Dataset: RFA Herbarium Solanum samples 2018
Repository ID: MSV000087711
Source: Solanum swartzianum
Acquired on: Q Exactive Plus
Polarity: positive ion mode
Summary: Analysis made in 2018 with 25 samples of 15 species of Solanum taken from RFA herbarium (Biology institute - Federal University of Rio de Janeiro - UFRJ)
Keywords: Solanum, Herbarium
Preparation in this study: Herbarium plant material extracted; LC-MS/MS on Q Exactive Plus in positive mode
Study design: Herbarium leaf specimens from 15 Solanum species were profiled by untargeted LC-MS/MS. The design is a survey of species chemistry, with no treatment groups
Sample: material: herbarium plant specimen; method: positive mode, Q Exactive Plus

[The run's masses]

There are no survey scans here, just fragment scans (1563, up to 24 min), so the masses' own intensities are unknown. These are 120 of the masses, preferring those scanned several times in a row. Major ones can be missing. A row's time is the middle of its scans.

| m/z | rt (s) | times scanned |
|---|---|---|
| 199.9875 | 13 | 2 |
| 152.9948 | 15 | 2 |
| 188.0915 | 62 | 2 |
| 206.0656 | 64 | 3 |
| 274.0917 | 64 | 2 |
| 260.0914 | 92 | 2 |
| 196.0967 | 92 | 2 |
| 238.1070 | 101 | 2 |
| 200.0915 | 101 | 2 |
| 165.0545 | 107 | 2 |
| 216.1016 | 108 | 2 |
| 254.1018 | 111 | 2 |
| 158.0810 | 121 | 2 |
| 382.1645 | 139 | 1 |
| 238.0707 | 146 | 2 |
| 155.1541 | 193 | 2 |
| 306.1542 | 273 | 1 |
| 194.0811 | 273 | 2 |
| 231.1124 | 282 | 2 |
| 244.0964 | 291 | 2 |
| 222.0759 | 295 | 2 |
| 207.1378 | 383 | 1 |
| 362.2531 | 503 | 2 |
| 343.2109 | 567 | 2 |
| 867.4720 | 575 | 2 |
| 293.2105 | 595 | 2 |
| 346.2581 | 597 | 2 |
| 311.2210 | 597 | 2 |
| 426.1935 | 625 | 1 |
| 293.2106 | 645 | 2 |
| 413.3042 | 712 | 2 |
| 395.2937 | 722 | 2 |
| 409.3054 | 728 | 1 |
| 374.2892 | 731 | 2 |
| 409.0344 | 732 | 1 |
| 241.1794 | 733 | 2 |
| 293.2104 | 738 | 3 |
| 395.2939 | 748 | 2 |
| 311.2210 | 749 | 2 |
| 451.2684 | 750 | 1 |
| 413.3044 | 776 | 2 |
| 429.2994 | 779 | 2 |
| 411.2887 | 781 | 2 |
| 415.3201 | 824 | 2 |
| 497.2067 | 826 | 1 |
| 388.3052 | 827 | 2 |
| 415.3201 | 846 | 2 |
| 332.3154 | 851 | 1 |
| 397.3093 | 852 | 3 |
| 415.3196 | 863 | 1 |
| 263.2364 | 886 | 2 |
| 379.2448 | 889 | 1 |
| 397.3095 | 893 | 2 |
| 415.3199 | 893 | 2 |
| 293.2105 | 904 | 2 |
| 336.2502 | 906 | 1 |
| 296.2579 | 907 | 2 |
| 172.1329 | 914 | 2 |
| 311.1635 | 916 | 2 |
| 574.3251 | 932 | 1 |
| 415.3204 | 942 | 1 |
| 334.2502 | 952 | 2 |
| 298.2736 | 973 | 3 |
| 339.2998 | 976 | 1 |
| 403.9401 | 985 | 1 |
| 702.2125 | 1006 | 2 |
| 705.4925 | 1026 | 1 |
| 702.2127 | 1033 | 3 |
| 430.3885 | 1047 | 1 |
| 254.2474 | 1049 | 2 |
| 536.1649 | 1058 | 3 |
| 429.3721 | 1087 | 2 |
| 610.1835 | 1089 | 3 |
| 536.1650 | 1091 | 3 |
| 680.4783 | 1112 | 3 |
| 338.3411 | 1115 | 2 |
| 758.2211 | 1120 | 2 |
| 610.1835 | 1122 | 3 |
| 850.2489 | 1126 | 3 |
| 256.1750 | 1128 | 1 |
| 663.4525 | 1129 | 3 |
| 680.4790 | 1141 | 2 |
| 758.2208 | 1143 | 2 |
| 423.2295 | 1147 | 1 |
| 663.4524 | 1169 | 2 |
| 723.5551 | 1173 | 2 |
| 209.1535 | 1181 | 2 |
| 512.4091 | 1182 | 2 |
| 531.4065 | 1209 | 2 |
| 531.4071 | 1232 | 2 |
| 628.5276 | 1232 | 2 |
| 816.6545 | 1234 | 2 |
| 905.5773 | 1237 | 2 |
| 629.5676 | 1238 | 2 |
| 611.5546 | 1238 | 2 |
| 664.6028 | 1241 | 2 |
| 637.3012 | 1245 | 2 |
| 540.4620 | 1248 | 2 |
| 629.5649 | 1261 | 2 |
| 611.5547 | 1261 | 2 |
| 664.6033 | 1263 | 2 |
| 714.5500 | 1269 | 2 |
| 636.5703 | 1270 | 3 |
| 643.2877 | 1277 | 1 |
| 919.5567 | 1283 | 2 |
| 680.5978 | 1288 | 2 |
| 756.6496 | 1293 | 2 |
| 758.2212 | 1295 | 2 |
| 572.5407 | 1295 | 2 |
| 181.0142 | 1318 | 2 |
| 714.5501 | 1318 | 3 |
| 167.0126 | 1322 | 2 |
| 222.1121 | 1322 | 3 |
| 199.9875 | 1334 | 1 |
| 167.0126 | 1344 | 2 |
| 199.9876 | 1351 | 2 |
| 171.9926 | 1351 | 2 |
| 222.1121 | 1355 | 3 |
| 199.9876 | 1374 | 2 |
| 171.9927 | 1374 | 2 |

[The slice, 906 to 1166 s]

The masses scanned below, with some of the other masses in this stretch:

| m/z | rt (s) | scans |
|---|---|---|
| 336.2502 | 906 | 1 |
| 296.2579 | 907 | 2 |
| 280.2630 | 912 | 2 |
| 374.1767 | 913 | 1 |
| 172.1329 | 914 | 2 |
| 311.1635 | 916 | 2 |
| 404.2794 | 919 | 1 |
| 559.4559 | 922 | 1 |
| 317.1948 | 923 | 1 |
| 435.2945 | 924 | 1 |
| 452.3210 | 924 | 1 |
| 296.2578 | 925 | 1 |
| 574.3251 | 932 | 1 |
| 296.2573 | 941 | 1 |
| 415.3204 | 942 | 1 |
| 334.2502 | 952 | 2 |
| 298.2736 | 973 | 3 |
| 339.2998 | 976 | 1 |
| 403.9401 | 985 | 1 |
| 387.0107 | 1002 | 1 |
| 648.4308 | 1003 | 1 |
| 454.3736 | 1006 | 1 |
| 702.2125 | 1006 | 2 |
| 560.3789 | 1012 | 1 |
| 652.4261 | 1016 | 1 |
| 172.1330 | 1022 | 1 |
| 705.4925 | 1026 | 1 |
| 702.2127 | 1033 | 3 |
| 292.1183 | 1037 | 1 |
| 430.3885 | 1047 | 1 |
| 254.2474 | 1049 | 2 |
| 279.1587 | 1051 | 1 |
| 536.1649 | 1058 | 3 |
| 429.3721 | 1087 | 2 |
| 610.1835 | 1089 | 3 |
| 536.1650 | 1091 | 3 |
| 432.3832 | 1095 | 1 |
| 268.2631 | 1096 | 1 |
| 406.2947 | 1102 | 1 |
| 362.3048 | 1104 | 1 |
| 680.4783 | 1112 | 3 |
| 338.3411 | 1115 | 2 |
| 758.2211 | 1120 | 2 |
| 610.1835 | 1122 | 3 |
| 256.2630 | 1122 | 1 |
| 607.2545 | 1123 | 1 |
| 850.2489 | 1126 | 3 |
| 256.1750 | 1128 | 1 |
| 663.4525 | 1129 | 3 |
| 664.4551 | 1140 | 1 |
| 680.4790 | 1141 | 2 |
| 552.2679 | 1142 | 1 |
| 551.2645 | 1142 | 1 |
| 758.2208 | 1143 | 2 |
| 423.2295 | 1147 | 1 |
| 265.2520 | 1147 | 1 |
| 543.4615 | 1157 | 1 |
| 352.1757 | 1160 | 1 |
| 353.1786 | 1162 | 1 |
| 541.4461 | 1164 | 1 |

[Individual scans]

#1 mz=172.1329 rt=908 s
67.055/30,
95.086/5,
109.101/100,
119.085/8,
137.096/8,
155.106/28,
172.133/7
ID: Ion C9H18NO2+, likely [M+NH4]+ of C9H14O2; structure open.
Fragment ions: 67.055 C5H7+; 95.086 C7H11+ loss of C2H7NO2; 109.101 C8H13+ loss of CH5NO2; 119.085 C9H11+ loss of 2 H2O + NH3; 137.096 C9H13O+ loss of H2O + NH3; 155.106 C9H15O2+ loss of NH3; 172.133 C9H18NO2+ precursor

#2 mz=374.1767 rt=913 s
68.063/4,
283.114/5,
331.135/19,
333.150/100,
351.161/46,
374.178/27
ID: Reads as metal adduct ion.

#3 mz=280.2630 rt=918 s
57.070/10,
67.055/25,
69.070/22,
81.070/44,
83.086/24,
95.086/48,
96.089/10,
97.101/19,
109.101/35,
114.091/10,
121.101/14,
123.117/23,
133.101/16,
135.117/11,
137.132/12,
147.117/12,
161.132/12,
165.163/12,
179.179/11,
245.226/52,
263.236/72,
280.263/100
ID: Ion formula C18H34NO+; adduct and structure open. Class: Fatty Acyls.
Fragment ions: 57.070 C4H9+; 67.055 C5H7+; 69.070 C5H9+; 81.070 C6H9+; 83.086 C6H11+; 95.086 C7H11+; 97.101 C7H13+; 109.101 C8H13+; 114.091 C6H12NO+; 121.101 C9H13+; 123.117 C9H15+; 133.101 C10H13+; 135.117 C10H15+; 137.132 C10H17+; 147.117 C11H15+; 165.163 C12H21+; 179.179 C13H23+; 245.226 C18H29+ loss of H2O + NH3; 263.236 C18H31O+ loss of NH3; 280.263 C18H34NO+ precursor

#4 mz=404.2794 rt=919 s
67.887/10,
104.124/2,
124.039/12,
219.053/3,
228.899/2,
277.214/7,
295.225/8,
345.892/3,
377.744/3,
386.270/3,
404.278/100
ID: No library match. No formula scored well. Losses from the precursor: H2O to 386.270. Low-mass fragments fit 124.039 C6H6NO2+.

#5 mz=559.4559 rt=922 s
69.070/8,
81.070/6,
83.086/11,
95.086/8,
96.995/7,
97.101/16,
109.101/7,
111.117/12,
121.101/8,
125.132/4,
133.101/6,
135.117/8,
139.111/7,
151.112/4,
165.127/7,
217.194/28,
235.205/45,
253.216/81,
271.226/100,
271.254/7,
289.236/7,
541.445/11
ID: Ion C32H63O7+, likely [M+H]+ of C32H62O7; structure open. A better scan would help confirm this.
Ranked candidates for C32H62O7 [M+H]+: O=C(O)CCCCCCCCC(O)CCCCCCOC(=O)CCCCCCCCC(O)CCCCCCO 14%; O=C(O)CCCCCCCCC(CCCCCCO)OC(=O)CCCCCCCCC(O)CCCCCCO 5%; none of these 81%
Fragment ions: 69.070 C5H9+; 81.070 C6H9+; 83.086 C6H11+; 95.086 C7H11+; 97.101 C7H13+; 109.101 C8H13+; 111.117 C8H15+; 121.101 C9H13+; 125.132 C9H17+; 133.101 C10H13+; 135.117 C10H15+; 139.111 C9H15O+; 151.112 C10H15O+; 165.127 C11H17O+; 217.194 C16H25+; 235.205 C16H27O+; 253.216 C16H29O2+; 271.226 C16H31O3+; 289.236 C16H33O4+; 541.445 C32H61O6+ loss of H2O

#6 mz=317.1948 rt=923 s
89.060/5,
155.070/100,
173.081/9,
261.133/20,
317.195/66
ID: Tentative composition C16H29O6+.
Ranked candidates for C16H30O7 [M+H-H2O]+: 6-[2-[2-(2-butoxyethoxy)ethoxy]ethoxy]-6-oxohexanoic acid, CCCCOCCOCCOCCOC(=O)CCCCC(=O)O 18%; CCCCOCCOCCOC(=O)CCCCC(=O)OCCO (in silico) 6%; none of these 76%
Fragment ions: 89.060 C4H9O2+; 155.070 C8H11O3+; 173.081 C8H13O4+; 261.133 C12H21O6+ loss of C4H8; 317.195 C16H29O6+ precursor

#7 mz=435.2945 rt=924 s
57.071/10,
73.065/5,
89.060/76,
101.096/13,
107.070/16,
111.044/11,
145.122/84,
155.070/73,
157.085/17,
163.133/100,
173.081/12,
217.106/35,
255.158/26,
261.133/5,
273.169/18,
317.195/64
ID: Level 2: Bis[2-(2-butoxyethoxy)ethyl] hexandioate | C22H42O8 | [M+H]+ | CCCCOCCOCCOC(=O)CCCCC(=O)OCCOCCOCCCC.
Fragment ions: 57.071 C4H9+ (*CCCC); 73.065 C4H9O+ (*OCCCC); 89.060 C4H9O2+; 101.096 C6H13O+ (*CCOCCCC); 107.070 C4H11O3+; 111.044 C6H7O2+; 145.122 C8H17O2+ (*CCOCCOCCCC); 155.070 C8H11O3+; 157.085 C8H13O3+; 163.133 C8H19O3+ (*OCCOCCOCCCC); 173.081 C8H13O4+; 217.106 C10H17O5+; 261.133 C12H21O6+; 273.169 C14H25O5+ (*C(=O)CCCCC(=O)OCCOCCOCCCC); 317.195 C16H29O6+ (*CCOC(=O)CCCCC(=O)OCCOCCOCCCC)

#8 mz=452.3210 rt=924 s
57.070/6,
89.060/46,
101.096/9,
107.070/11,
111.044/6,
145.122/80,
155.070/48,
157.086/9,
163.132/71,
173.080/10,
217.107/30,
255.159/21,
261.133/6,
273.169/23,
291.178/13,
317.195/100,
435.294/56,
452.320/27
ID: Appears at about the same time as scan 7, and together they fit one molecule, C22H42O8, as [M+H]+ there and [M+NH4]+ here. The ion is then C22H46NO8+.
Fragment ions: 57.070 C4H9+; 89.060 C4H9O2+; 101.096 C6H13O+; 107.070 C4H11O3+; 111.044 C6H7O2+; 145.122 C8H17O2+; 155.070 C8H11O3+; 157.086 C8H13O3+; 163.132 C8H19O3+; 173.080 C8H13O4+; 217.107 C10H17O5+; 435.294 C22H43O8+ loss of NH3; 452.320 C22H46NO8+ precursor

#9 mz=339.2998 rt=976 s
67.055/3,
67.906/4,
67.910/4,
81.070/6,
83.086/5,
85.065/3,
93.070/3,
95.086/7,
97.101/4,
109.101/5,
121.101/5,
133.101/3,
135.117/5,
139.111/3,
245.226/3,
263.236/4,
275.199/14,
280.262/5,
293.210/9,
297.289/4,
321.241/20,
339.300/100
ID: Tentative composition C20H39N2O2+. Another ion of the same compound would help confirm this.
Fragment ions: 67.055 C5H7+; 81.070 C6H9+; 83.086 C6H11+; 85.065 C5H9O+; 93.070 C7H9+; 95.086 C7H11+; 97.101 C7H13+; 109.101 C8H13+; 121.101 C9H13+; 133.101 C10H13+; 135.117 C10H15+; 139.111 C9H15O+; 245.226 C18H29+; 263.236 C18H31O+ loss of C2H8N2O; 280.262 C18H34NO+ loss of C2H5NO; 297.289 C18H37N2O+ loss of C2H2O; 339.300 C20H39N2O2+ precursor

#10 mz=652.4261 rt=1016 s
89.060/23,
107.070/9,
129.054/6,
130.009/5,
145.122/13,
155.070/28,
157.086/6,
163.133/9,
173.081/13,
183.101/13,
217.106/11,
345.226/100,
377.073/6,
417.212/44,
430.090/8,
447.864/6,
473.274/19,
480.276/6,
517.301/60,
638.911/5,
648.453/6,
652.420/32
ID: Ion C32H62NO12+, likely [M+NH4]+ of C32H58O12; structure open. Class: Carboxylic acids and derivatives.
Ranked candidates for C32H58O12 [M+NH4]+: CCCCOCCOCCOC(=O)CCCCC(=O)OCCCCOC(=O)CCCCC(=O)OCCOCCOCCCC (in silico) 15%; CC(C)COCCOCCOC(=O)CCCCC(=O)OCCCCOC(=O)CCCCC(=O)OCCOCCOCC(C)C (in silico) 3%; none of these 82%
Fragment ions: 89.060 C4H9O2+; 107.070 C4H11O3+; 129.054 C6H9O3+; 145.122 C8H17O2+; 155.070 C8H11O3+; 157.086 C8H13O3+; 163.133 C8H19O3+; 173.081 C8H13O4+; 183.101 C10H15O3+; 217.106 C10H17O5+; 345.226 C18H33O6+; 652.420 C32H62NO12+ precursor

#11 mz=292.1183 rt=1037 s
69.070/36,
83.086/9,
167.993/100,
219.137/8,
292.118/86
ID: Ion C16H22NS2+, likely [M+H]+ of C16H21NS2; structure open. Class: Benzothiazoles.
Fragment ions: 69.070 C5H9+; 83.086 C6H11+; 167.993 C7H6NS2+; 292.118 C16H22NS2+ precursor

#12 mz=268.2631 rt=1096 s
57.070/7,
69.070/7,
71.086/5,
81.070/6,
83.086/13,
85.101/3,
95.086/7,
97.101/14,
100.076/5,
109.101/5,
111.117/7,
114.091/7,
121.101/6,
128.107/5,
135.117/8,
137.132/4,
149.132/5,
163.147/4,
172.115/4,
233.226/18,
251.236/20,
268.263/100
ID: Ion formula C17H34NO+; adduct and structure open.
Fragment ions: 57.070 C4H9+; 69.070 C5H9+; 71.086 C5H11+; 81.070 C6H9+; 83.086 C6H11+; 85.101 C6H13+; 95.086 C7H11+; 97.101 C7H13+; 100.076 C5H10NO+; 109.101 C8H13+; 111.117 C8H15+; 114.091 C6H12NO+; 121.101 C9H13+; 128.107 C7H14NO+; 135.117 C10H15+; 137.132 C10H17+; 233.226 C17H29+ loss of H2O + NH3; 251.236 C17H31O+ loss of NH3; 268.263 C17H34NO+ precursor

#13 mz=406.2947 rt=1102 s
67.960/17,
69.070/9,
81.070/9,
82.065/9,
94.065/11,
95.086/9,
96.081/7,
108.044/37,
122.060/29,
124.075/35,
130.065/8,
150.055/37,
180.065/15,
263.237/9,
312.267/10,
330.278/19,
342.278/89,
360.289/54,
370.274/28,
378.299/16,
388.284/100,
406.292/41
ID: Ion formula C24H40NO4+; adduct and structure open.
Fragment ions: 69.070 C5H9+; 81.070 C6H9+; 82.065 C5H8N+; 94.065 C6H8N+; 95.086 C7H11+; 96.081 C6H10N+; 108.044 C6H6NO+; 122.060 C7H8NO+; 124.075 C7H10NO+; 130.065 C9H8N+; 150.055 C8H8NO2+; 180.065 C9H10NO3+; 263.237 C18H31O+; 330.278 C22H36NO+ loss of C2H4O3; 342.278 C23H36NO+ loss of CH2O2 + H2O; 360.289 C23H38NO2+ loss of CH2O2; 370.274 C24H36NO2+ loss of 2 H2O; 378.299 C23H40NO3+ loss of CO; 388.284 C24H38NO3+ loss of H2O; 406.292 C24H40NO4+ precursor

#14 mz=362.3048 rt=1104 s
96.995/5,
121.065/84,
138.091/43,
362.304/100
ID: Ion formula C23H40NO2+; adduct and structure open.
Fragment ions: 121.065 C8H9O+; 138.091 C8H12NO+; 362.304 C23H40NO2+ precursor

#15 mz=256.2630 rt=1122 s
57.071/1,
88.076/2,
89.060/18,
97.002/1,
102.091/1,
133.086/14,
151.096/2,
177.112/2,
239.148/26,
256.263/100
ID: Ion formula C16H34NO+; adduct and structure open. Possibly formed in the source.

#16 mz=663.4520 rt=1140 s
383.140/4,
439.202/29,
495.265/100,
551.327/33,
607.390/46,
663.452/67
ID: [M+H]+ of Tris(2,4-di-tert-butylphenyl)phosphate (C42H63O4P); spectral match. CC(C)(C)c1ccc(OP(=O)(Oc2ccc(C(C)(C)C)cc2C(C)(C)C)Oc2ccc(C(C)(C)C)cc2C(C)(C)C)c(C(C)(C)C)c1. Class: Organic acids and derivatives > Organic phosphoric acids and derivatives.
Fragment ions: 383.140 C22H24O4P+; 439.202 C26H32O4P+; 495.265 C30H40O4P+; 551.327 C34H48O4P+; 607.390 C38H56O4P+ loss of C4H8; 663.452 C42H64O4P+ precursor

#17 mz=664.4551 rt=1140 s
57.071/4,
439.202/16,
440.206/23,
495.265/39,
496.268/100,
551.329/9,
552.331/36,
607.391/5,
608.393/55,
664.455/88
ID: Ion formula C42H64O4P+; adduct and structure open. The selected precursor is its M+1 isotope peak.

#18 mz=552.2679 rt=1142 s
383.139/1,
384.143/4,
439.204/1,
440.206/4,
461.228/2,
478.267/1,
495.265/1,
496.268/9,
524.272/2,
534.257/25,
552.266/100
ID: Tentative composition C33H35N4O4+. The selected precursor is its M+1 isotope peak.

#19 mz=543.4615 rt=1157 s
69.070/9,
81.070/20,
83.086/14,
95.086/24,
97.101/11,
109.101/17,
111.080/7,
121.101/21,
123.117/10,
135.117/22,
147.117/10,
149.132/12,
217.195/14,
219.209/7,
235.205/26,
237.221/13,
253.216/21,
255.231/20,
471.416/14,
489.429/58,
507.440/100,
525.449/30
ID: Ion C32H63O6+, likely [M+H]+ of C32H62O6; structure open.
Fragment ions: 69.070 C5H9+; 81.070 C6H9+; 83.086 C6H11+; 95.086 C7H11+; 97.101 C7H13+; 109.101 C8H13+; 111.080 C7H11O+; 121.101 C9H13+; 123.117 C9H15+; 135.117 C10H15+; 147.117 C11H15+; 149.132 C11H17+; 217.195 C16H25+; 235.205 C16H27O+; 237.221 C16H29O+; 253.216 C16H29O2+; 255.231 C16H31O2+; 489.429 C32H57O3+ loss of 3 H2O; 507.440 C32H59O4+ loss of 2 H2O

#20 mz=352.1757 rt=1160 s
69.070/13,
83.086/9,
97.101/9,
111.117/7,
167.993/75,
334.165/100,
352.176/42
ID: Ion C19H30NOS2+, likely [M+H]+ of C19H29NOS2; structure open. Class: Benzothiazoles.
Ranked candidates for C19H29NOS2 [M+H]+: 1-(1,3-benzothiazol-2-ylsulfanyl)dodecan-2-ol, CCCCCCCCCCC(O)CSc1nc2ccccc2s1 47%; CCCCCCCCCC(C)(O)CSc1nc2ccccc2s1 (in silico) 3%; none of these 50%
Fragment ions: 69.070 C5H9+; 83.086 C6H11+; 97.101 C7H13+; 111.117 C8H15+; 167.993 C7H6NS2+; 334.165 C19H28NS2+ loss of H2O; 352.176 C19H30NOS2+ precursor

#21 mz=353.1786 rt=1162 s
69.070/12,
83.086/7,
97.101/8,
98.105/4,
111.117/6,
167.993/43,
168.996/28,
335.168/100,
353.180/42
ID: Tentative composition C19H30NOS2+. The selected precursor is its M+1 isotope peak.

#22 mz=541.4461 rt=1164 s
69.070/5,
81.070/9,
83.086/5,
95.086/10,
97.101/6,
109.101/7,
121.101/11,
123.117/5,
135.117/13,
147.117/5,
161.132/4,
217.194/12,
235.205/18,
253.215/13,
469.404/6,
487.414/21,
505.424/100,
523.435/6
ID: Ion C32H61O6+, likely [M+H]+ of C32H60O6; structure open.
Fragment ions: 69.070 C5H9+; 81.070 C6H9+; 83.086 C6H11+; 95.086 C7H11+; 97.101 C7H13+; 109.101 C8H13+; 121.101 C9H13+; 123.117 C9H15+; 135.117 C10H15+; 147.117 C11H15+; 161.132 C12H17+; 217.194 C16H25+; 235.205 C16H27O+; 253.215 C16H29O2+; 469.404 C32H53O2+; 487.414 C32H55O3+ loss of 3 H2O; 505.424 C32H57O4+ loss of 2 H2O; 523.435 C32H59O5+ loss of H2O

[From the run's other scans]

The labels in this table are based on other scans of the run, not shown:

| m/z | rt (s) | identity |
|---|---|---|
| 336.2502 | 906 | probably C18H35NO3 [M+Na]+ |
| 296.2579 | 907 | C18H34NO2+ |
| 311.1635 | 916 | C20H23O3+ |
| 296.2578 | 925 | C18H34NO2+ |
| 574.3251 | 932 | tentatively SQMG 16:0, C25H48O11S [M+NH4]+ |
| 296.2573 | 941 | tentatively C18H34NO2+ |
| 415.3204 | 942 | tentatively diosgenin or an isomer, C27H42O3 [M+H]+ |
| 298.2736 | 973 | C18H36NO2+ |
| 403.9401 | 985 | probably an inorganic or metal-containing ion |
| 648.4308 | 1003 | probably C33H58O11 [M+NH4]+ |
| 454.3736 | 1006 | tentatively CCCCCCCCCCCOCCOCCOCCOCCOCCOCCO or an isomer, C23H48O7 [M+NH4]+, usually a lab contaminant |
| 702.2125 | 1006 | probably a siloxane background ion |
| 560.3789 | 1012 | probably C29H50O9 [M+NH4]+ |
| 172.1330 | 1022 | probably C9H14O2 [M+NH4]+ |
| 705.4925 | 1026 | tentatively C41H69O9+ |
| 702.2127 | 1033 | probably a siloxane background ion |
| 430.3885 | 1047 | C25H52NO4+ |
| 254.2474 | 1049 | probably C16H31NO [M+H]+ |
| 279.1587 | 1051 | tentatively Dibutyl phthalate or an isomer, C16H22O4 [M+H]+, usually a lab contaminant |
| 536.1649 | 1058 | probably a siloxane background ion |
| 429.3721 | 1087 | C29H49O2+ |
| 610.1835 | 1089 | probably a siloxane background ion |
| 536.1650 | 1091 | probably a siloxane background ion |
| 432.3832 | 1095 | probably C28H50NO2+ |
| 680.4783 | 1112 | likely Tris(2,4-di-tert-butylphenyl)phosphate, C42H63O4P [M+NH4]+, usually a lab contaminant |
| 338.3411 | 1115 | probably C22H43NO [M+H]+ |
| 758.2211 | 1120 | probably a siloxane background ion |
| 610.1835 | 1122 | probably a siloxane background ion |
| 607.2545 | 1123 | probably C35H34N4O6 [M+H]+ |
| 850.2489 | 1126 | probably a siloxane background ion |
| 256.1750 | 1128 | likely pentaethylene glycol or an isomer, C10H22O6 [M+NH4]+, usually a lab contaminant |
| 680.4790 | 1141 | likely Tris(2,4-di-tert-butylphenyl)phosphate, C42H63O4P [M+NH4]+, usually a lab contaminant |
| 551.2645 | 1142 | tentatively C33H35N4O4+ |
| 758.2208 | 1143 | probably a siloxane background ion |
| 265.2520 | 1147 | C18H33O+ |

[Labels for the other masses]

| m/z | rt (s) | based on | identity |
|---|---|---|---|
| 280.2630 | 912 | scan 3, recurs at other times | C18H34NO+ (perhaps background, or a peak's tail) |
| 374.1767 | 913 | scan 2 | probably a metal adduct ion |
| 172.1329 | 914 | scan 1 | probably C9H14O2 [M+NH4]+ |
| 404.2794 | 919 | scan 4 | unknown |
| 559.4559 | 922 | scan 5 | probably C32H62O7 [M+H]+ |
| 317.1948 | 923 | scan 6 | tentatively C16H29O6+ |
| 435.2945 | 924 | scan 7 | putatively Bis[2-(2-butoxyethoxy)ethyl] hexandioate, C22H42O8 [M+H]+, usually a lab contaminant |
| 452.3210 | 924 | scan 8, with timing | probably [M+NH4]+ of the molecule that gives 435.2945 (putatively Bis[2-(2-butoxyethoxy)ethyl] hexandioate), usually a lab contaminant |
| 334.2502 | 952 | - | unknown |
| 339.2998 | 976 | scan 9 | tentatively C20H39N2O2+ |
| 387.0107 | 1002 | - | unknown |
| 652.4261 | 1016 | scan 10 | probably C32H58O12 [M+NH4]+ |
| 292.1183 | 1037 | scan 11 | probably C16H21NS2 [M+H]+ |
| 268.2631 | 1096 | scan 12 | C17H34NO+ |
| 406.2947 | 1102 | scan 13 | C24H40NO4+ |
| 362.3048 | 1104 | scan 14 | C23H40NO2+ |
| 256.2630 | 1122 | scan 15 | probably C16H34NO+ |
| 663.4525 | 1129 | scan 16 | putatively Tris(2,4-di-tert-butylphenyl)phosphate, C42H63O4P [M+H]+, usually a lab contaminant |
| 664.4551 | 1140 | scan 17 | perhaps an isotope peak of C42H64O4P+ |
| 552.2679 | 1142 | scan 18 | perhaps an isotope peak of C33H35N4O4+ |
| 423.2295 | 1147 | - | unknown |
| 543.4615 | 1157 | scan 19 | probably C32H62O6 [M+H]+ |
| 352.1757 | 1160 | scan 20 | probably C19H29NOS2 [M+H]+ |
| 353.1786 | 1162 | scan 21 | perhaps an isotope peak of C19H30NOS2+ |
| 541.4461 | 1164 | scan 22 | probably C32H60O6 [M+H]+ |

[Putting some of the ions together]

- At 924 s, 2 masses probably come from one molecule, putatively Bis[2-(2-butoxyethoxy)ethyl] hexandioate (C22H42O8), usually a lab contaminant: 435.2945 [M+H]+ and 452.3210 [M+NH4]+.